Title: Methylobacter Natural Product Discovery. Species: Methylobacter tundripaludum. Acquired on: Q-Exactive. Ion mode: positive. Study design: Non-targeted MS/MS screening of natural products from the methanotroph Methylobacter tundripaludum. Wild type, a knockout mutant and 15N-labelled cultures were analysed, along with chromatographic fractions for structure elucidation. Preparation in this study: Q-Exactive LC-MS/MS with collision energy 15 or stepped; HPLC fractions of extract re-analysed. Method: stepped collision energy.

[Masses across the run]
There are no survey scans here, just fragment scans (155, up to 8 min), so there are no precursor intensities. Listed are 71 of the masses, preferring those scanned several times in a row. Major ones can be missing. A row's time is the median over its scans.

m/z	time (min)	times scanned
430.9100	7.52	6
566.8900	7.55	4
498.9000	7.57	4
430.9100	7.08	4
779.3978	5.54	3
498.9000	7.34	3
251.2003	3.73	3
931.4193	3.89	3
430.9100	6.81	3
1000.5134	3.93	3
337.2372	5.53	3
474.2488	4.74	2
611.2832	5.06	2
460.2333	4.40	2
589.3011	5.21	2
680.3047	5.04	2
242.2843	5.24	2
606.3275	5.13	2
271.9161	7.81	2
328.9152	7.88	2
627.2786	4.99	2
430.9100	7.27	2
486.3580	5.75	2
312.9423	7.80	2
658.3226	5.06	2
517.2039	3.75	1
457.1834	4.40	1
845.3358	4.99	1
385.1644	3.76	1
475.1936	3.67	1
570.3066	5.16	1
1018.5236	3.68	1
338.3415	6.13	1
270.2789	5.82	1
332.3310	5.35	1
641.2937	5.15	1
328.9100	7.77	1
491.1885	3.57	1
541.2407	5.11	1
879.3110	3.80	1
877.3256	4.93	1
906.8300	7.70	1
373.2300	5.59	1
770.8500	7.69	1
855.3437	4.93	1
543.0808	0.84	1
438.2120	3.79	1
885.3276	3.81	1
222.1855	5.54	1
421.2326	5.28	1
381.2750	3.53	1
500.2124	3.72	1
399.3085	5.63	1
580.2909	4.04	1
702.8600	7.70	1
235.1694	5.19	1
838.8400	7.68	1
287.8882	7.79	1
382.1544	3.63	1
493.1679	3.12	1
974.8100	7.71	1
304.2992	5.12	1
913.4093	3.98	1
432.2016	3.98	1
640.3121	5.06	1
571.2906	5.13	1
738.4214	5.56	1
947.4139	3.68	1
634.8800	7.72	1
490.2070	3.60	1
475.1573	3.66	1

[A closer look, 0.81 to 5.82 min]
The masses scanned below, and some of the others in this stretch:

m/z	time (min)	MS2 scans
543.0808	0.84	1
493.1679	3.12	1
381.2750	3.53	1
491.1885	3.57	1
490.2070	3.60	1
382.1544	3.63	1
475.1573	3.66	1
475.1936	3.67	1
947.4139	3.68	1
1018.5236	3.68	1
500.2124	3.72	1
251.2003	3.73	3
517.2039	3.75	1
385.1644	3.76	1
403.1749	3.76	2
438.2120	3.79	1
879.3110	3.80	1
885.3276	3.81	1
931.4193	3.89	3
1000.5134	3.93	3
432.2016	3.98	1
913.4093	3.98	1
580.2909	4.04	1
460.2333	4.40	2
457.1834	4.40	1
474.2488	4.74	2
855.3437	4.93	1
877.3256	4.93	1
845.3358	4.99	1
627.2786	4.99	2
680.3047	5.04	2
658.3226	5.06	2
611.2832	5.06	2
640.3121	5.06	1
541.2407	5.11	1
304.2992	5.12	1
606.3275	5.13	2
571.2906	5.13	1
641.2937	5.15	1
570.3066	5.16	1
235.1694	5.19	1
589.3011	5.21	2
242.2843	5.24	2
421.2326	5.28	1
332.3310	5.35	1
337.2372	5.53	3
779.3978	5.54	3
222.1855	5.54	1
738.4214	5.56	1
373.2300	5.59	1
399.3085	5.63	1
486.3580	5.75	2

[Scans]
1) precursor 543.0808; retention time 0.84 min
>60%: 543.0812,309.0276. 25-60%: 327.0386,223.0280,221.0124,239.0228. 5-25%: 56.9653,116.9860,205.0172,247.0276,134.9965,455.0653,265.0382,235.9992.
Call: Ranked ion formulas (unconfirmed): C22H23O14S+ 0.25.

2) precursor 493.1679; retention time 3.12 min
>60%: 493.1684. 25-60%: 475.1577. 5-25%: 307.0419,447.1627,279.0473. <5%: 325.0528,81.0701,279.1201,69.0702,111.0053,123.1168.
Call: Likely formula C22H30O11 ([M+Na]+, ion C22H30NaO11+).
Peak assignments: 69.0702: C5H9+; 81.0701: C6H9+; 279.0473: C11H12NaO7+; 279.1201: C13H20NaO5+; 307.0419: C12H12NaO8+; 325.0528: C12H14NaO9+; 447.1627: C21H28NaO9+ loss of CH2O2; 475.1577: C22H28NaO10+ loss of H2O; 493.1684: C22H30NaO11+ (precursor)

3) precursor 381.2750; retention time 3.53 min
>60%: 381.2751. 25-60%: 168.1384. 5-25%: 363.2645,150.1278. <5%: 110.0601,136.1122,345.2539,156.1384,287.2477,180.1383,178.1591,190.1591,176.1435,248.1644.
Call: Likely formula C21H36N2O4 ([M+H]+, ion C21H37N2O4+).
Peak assignments: 110.0601: C6H8NO+; 136.1122: C9H14N+; 150.1278: C10H16N+; 156.1384: C9H18NO+; 168.1384: C10H18NO+; 176.1435: C12H18N+; 178.1591: C12H20N+; 180.1383: C11H18NO+; 190.1591: C13H20N+; 248.1644: C15H22NO2+; 287.2477: C19H31N2+ loss of C2H6O4; 345.2539: C21H33N2O2+ loss of 2 H2O; 363.2645: C21H35N2O3+ loss of H2O; 381.2751: C21H37N2O4+ (precursor)

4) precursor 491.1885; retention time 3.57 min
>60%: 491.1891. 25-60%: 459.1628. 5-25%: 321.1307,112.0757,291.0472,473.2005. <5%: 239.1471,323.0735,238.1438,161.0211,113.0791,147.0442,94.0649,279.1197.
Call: Likely formula C23H32O10 ([M+Na]+, ion C23H32NaO10+).
Peak assignments: 147.0442: C9H7O2+; 161.0211: C7H6NaO3+; 291.0472: C12H12NaO7+; 321.1307: C15H22NaO6+; 323.0735: C13H16NaO8+; 459.1628: C22H28NaO9+ loss of CH4O; 491.1891: C23H32NaO10+ (precursor)

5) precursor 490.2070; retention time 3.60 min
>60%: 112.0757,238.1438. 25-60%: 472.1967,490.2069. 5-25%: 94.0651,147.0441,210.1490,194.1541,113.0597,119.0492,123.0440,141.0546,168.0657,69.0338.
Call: Best ion formula, uncertain: C25H32NO9+.
Peak assignments: 69.0338: C4H5O+; 94.0651: C6H8N+; 112.0757: C6H10NO+; 113.0597: C6H9O2+; 119.0492: C8H7O+; 123.0440: C7H7O2+; 141.0546: C7H9O3+; 147.0441: C9H7O2+; 168.0657: C8H10NO3+; 194.1541: C12H20NO+; 210.1490: C12H20NO2+; 238.1438: C13H20NO3+; 472.1967: C25H30NO8+ loss of H2O; 490.2069: C25H32NO9+ (precursor)

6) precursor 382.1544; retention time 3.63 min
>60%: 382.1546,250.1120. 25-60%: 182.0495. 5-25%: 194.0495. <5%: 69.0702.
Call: Likely CSc1nc(NCC=C(C)C)c2ncn(C3OC(CO)C(O)C3O)c2n1 (C16H23N5O4S, [M+H]+).
Candidates for C16H23N5O4S [M+H]+, with the chance of each: CSc1nc(NCC=C(C)C)c2ncn(C3OC(CO)C(O)C3O)c2n1 0.78; other 0.22
Peak assignments: 182.0495: C6H8N5S+; 194.0495: C7H8N5S+; 250.1120: C11H16N5S+ from *n1cnc2c(NCC=C(C)C)nc(SC)nc21; 382.1546: C16H24N5O4S+ (precursor)

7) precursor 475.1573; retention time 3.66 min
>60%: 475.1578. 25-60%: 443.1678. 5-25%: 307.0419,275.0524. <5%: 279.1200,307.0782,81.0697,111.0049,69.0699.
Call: The ion is C22H28NaO10+.

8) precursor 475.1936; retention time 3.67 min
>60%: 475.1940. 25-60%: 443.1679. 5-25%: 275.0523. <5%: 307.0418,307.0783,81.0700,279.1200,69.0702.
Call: Losses from the precursor: CH4O to 443.1679. Ranked ion formulas (unconfirmed): C23H32NaO9+ 0.53; C20H31N2O11+ 0.08. The first would be C23H32O9 as [M+Na]+. If C23H32NaO9+: fragments: 443.1679 C22H28NaO8+, 307.0783 C13H16NaO7+, 307.0418 C12H12NaO8+, 275.0523 C12H12NaO6+, 81.0700 C6H9+.

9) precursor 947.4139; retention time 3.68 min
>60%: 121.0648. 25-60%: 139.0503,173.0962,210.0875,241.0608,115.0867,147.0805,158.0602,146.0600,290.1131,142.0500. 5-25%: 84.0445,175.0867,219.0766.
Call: Best ion formula, uncertain: C46H59N8O14+. This scan alone may not settle the call.
Peak assignments: 84.0445: C4H6NO+; 115.0867: C5H11N2O+; 121.0648: C8H9O+; 139.0503: C6H7N2O2+; 142.0500: C6H8NO3+; 146.0600: C9H8NO+; 147.0805: C10H11O+; 158.0602: C10H8NO+; 173.0962: C12H13O+; 175.0867: C10H11N2O+; 210.0875: C9H12N3O3+; 219.0766: C11H11N2O3+; 241.0608: C13H9N2O3+; 290.1131: C14H16N3O4+

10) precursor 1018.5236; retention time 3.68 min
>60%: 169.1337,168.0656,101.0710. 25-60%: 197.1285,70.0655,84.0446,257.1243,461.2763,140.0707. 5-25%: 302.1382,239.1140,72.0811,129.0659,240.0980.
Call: By mass alone: 169.1337 C9H17N2O+, 168.0656 C8H10NO3+, 140.0707 C7H10NO2+, 129.0659 C5H9N2O2+, 101.0710 C4H9N2O+, 84.0446 C4H6NO+, 72.0811 C4H10N+, 70.0655 C4H8N+. Commonly read as 84.0446 (glutamate or glutamine fragment), 70.0655 (proline immonium), though other structures fit.

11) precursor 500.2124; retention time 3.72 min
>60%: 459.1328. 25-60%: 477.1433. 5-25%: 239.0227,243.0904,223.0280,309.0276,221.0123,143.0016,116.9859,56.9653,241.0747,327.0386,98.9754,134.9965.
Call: Best ion formula, uncertain: C23H34NO11+. This ion alone may not settle the call. Some main peaks are unassigned, so the spectrum may be mixed.

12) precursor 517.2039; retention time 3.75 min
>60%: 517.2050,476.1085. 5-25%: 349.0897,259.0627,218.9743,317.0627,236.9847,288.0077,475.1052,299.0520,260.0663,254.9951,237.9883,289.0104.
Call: Best ion formula, uncertain: C25H34NaO10+.

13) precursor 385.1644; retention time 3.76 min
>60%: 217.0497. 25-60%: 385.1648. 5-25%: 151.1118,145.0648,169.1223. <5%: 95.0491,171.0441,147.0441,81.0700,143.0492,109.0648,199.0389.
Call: The ion is C22H25O6+.
Peak assignments: 95.0491: C6H7O+; 145.0648: C10H9O+; 151.1118: C10H15O+; 169.1223: C10H17O2+; 217.0497: C12H9O4+; 385.1648: C22H25O6+ (precursor)

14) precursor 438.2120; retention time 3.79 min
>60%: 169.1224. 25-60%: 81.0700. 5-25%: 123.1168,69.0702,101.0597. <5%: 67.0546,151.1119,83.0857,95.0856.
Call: Likely formula C22H28O8 ([M+NH4]+, ion C22H32NO8+).
Peak assignments: 67.0546: C5H7+; 69.0702: C5H9+; 81.0700: C6H9+; 101.0597: C5H9O2+; 123.1168: C9H15+; 169.1224: C10H17O2+

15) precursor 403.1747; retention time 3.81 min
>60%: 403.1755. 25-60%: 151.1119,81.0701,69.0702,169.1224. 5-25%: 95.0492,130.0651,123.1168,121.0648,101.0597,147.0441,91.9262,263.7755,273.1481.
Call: Likely formula C22H26O7 ([M+H]+, ion C22H27O7+). This scan alone may not settle the call.
Peak assignments: 69.0702: C5H9+; 81.0701: C6H9+; 95.0492: C6H7O+; 101.0597: C5H9O2+; 121.0648: C8H9O+; 123.1168: C9H15+; 147.0441: C9H7O2+; 151.1119: C10H15O+; 169.1224: C10H17O2+; 273.1481: C17H21O3+; 403.1755: C22H27O7+ (precursor)

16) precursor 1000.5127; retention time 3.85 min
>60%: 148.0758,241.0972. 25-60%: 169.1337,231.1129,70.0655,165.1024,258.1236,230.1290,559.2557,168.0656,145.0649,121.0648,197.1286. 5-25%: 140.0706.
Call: By mass alone: 169.1337 C9H17N2O+, 168.0656 C8H10NO3+, 165.1024 C9H13N2O+, 140.0706 C7H10NO2+, 121.0648 C8H9O+, 70.0655 C4H8N+. Commonly read as 70.0655 (proline immonium), though other structures fit.

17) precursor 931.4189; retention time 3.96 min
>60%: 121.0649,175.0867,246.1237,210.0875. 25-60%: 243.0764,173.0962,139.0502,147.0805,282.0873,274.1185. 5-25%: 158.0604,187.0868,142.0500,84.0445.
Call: Best ion formula, uncertain: C46H59N8O13+.
Peak assignments: 84.0445: C4H6NO+; 121.0649: C8H9O+; 139.0502: C6H7N2O2+; 142.0500: C6H8NO3+; 147.0805: C10H11O+; 158.0604: C10H8NO+; 173.0962: C12H13O+; 175.0867: C10H11N2O+; 187.0868: C11H11N2O+; 210.0875: C9H12N3O3+; 243.0764: C13H11N2O3+; 246.1237: C13H16N3O2+; 274.1185: C14H16N3O3+; 282.0873: C15H12N3O3+

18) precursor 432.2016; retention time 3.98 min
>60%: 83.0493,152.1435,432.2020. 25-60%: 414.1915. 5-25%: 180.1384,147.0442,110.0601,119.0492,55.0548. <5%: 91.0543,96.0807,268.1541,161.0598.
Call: Level 4: C23H30NO7+.
Peak assignments: 55.0548: C4H7+; 83.0493: C5H7O+; 110.0601: C6H8NO+; 119.0492: C8H7O+; 147.0442: C9H7O2+; 152.1435: C10H18N+; 180.1384: C11H18NO+; 414.1915: C23H28NO6+ loss of H2O; 432.2020: C23H30NO7+ (precursor)

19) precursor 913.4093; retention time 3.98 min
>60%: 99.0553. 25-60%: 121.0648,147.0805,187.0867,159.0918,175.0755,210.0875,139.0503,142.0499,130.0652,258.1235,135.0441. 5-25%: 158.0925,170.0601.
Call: Best ion formula, uncertain: C46H57N8O12+.
Peak assignments: 99.0553: C4H7N2O+; 121.0648: C8H9O+; 130.0652: C9H8N+; 135.0441: C8H7O2+; 139.0503: C6H7N2O2+; 142.0499: C6H8NO3+; 147.0805: C10H11O+; 158.0925: C6H12N3O2+; 159.0918: C10H11N2+; 170.0601: C11H8NO+; 175.0755: C11H11O2+; 187.0867: C11H11N2O+; 210.0875: C9H12N3O3+; 258.1235: C14H16N3O2+

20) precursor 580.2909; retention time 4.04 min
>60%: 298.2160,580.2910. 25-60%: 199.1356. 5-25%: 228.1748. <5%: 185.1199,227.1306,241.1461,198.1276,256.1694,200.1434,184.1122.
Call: Ranked ion formulas (unconfirmed): C33H42NO8+ 0.49.

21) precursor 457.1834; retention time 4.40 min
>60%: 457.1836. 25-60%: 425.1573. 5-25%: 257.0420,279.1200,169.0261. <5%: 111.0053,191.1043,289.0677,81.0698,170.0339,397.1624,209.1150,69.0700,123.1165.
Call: Likely formula C23H30O8 ([M+Na]+, ion C23H30NaO8+).
Peak assignments: 81.0698: C6H9+; 111.0053: C3H4NaO3+; 169.0261: C9H6NaO2+; 191.1043: C10H16NaO2+; 209.1150: C10H18NaO3+; 257.0420: C12H10NaO5+; 279.1200: C13H20NaO5+; 289.0677: C13H14NaO6+; 397.1624: C21H26NaO6+ loss of C2H4O2; 425.1573: C22H26NaO7+ loss of CH4O; 457.1836: C23H30NaO8+ (precursor)

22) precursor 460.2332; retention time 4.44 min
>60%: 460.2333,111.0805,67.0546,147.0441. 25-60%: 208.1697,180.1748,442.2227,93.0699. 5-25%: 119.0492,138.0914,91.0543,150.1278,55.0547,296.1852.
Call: Formula C25H33NO7 ([M+H]+), rings plus double bonds: 10. No structure assigned.
Peak assignments: 55.0547: C4H7+; 67.0546: C5H7+; 91.0543: C7H7+; 93.0699: C7H9+; 111.0805: C7H11O+; 119.0492: C8H7O+; 138.0914: C8H12NO+; 147.0441: C9H7O2+; 150.1278: C10H16N+; 180.1748: C12H22N+; 208.1697: C13H22NO+; 296.1852: C16H26NO4+; 442.2227: C25H32NO6+ loss of H2O; 460.2333: C25H34NO7+ (precursor)

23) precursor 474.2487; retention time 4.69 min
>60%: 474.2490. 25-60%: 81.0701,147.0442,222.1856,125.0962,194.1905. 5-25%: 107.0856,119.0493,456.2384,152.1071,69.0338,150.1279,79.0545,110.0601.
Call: Best ion formula, uncertain: C26H36NO7+.
Peak assignments: 69.0338: C4H5O+; 79.0545: C6H7+; 81.0701: C6H9+; 107.0856: C8H11+; 110.0601: C6H8NO+; 119.0493: C8H7O+; 125.0962: C8H13O+; 147.0442: C9H7O2+; 150.1279: C10H16N+; 152.1071: C9H14NO+; 194.1905: C13H24N+; 222.1856: C14H24NO+; 456.2384: C26H34NO6+ loss of H2O; 474.2490: C26H36NO7+ (precursor)

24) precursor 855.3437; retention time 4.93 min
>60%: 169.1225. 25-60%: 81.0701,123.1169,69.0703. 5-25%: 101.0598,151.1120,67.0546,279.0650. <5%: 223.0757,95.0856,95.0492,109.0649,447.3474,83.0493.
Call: By mass alone: 169.1225 C10H17O2+, 151.1120 C10H15O+, 123.1169 C9H15+, 101.0598 C5H9O2+, 81.0701 C6H9+, 69.0703 C5H9+, 67.0546 C5H7+.

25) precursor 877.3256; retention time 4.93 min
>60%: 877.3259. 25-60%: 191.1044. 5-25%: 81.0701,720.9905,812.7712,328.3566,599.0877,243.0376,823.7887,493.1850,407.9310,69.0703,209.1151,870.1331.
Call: By mass alone: 81.0701 C6H9+, 69.0703 C5H9+.

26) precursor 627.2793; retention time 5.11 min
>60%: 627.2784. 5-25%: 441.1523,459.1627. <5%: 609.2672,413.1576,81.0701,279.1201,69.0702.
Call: Likely formula C32H44O11 ([M+Na]+, ion C32H44NaO11+).
Peak assignments: 69.0702: C5H9+; 81.0701: C6H9+; 279.1201: C13H20NaO5+; 609.2672: C32H42NaO10+ loss of H2O; 627.2784: C32H44NaO11+ (precursor)

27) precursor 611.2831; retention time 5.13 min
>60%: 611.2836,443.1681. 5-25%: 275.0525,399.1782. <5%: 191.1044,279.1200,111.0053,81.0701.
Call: Likely formula C32H44O10 ([M+Na]+, ion C32H44NaO10+).
Peak assignments: 191.1044: C10H16NaO2+; 275.0525: C12H12NaO6+; 279.1200: C13H20NaO5+; 399.1782: C21H28NaO6+; 611.2836: C32H44NaO10+ (precursor)

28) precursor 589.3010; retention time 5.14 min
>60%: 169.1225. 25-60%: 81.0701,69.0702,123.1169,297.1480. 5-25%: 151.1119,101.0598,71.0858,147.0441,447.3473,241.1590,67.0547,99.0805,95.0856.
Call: The ion is C32H45O10+. This ion alone may not settle the call.
Peak assignments: 67.0547: C5H7+; 69.0702: C5H9+; 71.0858: C5H11+; 81.0701: C6H9+; 95.0856: C7H11+; 99.0805: C6H11O+; 101.0598: C5H9O2+; 123.1169: C9H15+; 147.0441: C9H7O2+; 151.1119: C10H15O+; 169.1225: C10H17O2+; 241.1590: C17H21O+; 297.1480: C19H21O3+

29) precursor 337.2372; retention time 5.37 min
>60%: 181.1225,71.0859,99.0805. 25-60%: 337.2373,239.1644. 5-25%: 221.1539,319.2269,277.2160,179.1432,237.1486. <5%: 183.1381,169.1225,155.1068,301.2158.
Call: The ion is C20H33O4+.
Peak assignments: 71.0859: C5H11+; 99.0805: C6H11O+; 179.1432: C12H19O+; 181.1225: C11H17O2+; 183.1381: C11H19O2+; 221.1539: C14H21O2+; 237.1486: C14H21O3+; 239.1644: C14H23O3+ loss of C6H10O; 277.2160: C18H29O2+ loss of C2H4O2; 319.2269: C20H31O3+ loss of H2O; 337.2373: C20H33O4+ (precursor)

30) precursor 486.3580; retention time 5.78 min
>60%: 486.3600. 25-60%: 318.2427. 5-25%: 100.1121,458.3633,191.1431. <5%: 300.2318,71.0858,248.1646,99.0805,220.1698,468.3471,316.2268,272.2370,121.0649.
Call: The ion is C30H48NO4+.
Peak assignments: 71.0858: C5H11+; 99.0805: C6H11O+; 100.1121: C6H14N+; 191.1431: C13H19O+; 220.1698: C14H22NO+; 248.1646: C15H22NO2+; 300.2318: C20H30NO+; 318.2427: C20H32NO2+; 458.3633: C29H48NO3+ loss of CO; 486.3600: C30H48NO4+ (precursor)

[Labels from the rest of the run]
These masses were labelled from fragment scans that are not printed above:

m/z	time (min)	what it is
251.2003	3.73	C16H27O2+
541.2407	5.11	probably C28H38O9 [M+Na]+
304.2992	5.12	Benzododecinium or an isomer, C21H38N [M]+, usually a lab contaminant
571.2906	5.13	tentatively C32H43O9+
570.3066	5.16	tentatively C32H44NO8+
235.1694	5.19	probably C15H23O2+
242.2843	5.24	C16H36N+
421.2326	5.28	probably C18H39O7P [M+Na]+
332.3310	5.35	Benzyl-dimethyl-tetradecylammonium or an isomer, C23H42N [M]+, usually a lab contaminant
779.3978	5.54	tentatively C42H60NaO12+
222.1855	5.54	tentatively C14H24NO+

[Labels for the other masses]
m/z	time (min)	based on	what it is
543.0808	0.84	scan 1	unknown
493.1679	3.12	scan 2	probably C22H30O11 [M+Na]+
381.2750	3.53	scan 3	probably C21H36N2O4 [M+H]+
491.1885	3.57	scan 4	probably C23H32O10 [M+Na]+
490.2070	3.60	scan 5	tentatively C25H32NO9+
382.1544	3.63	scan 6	likely CSc1nc(NCC=C(C)C)c2ncn(C3OC(CO)C(O)C3O)c2n1, C16H23N5O4S [M+H]+
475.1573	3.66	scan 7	probably C22H28NaO10+
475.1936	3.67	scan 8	unknown
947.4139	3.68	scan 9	tentatively C46H59N8O14+
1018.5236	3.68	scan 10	unknown
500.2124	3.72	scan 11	tentatively C23H34NO11+ (the spectrum may be mixed)
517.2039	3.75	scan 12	tentatively C25H34NaO10+
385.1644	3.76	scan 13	C22H25O6+
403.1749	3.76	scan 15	probably C22H26O7 [M+H]+
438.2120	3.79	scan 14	probably C22H28O8 [M+NH4]+
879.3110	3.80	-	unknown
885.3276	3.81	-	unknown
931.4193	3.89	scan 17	tentatively C46H59N8O13+
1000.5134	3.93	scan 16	unknown
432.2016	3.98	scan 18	C23H30NO7+
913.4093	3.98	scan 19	tentatively C46H57N8O12+
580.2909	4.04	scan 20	unknown
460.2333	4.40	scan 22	probably C25H33NO7 [M+H]+
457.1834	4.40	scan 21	probably C23H30O8 [M+Na]+
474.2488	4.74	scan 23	tentatively C26H36NO7+
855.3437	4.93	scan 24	unknown
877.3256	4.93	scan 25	unknown
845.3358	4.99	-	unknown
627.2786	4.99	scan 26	probably C32H44O11 [M+Na]+
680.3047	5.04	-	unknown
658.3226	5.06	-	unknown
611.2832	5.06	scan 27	probably C32H44O10 [M+Na]+
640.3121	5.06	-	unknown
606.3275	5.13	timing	probably [M+NH4]+ of the molecule that gives 611.2832 (C32H44O10)
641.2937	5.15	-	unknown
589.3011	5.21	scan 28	probably C32H45O10+
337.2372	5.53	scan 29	C20H33O4+
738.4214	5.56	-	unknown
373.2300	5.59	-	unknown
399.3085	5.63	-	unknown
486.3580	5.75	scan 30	C30H48NO4+

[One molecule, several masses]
- At 5.06 min, 2 masses probably come from one molecule, C32H44O10: 611.2832 [M+Na]+ and 606.3275 [M+NH4]+.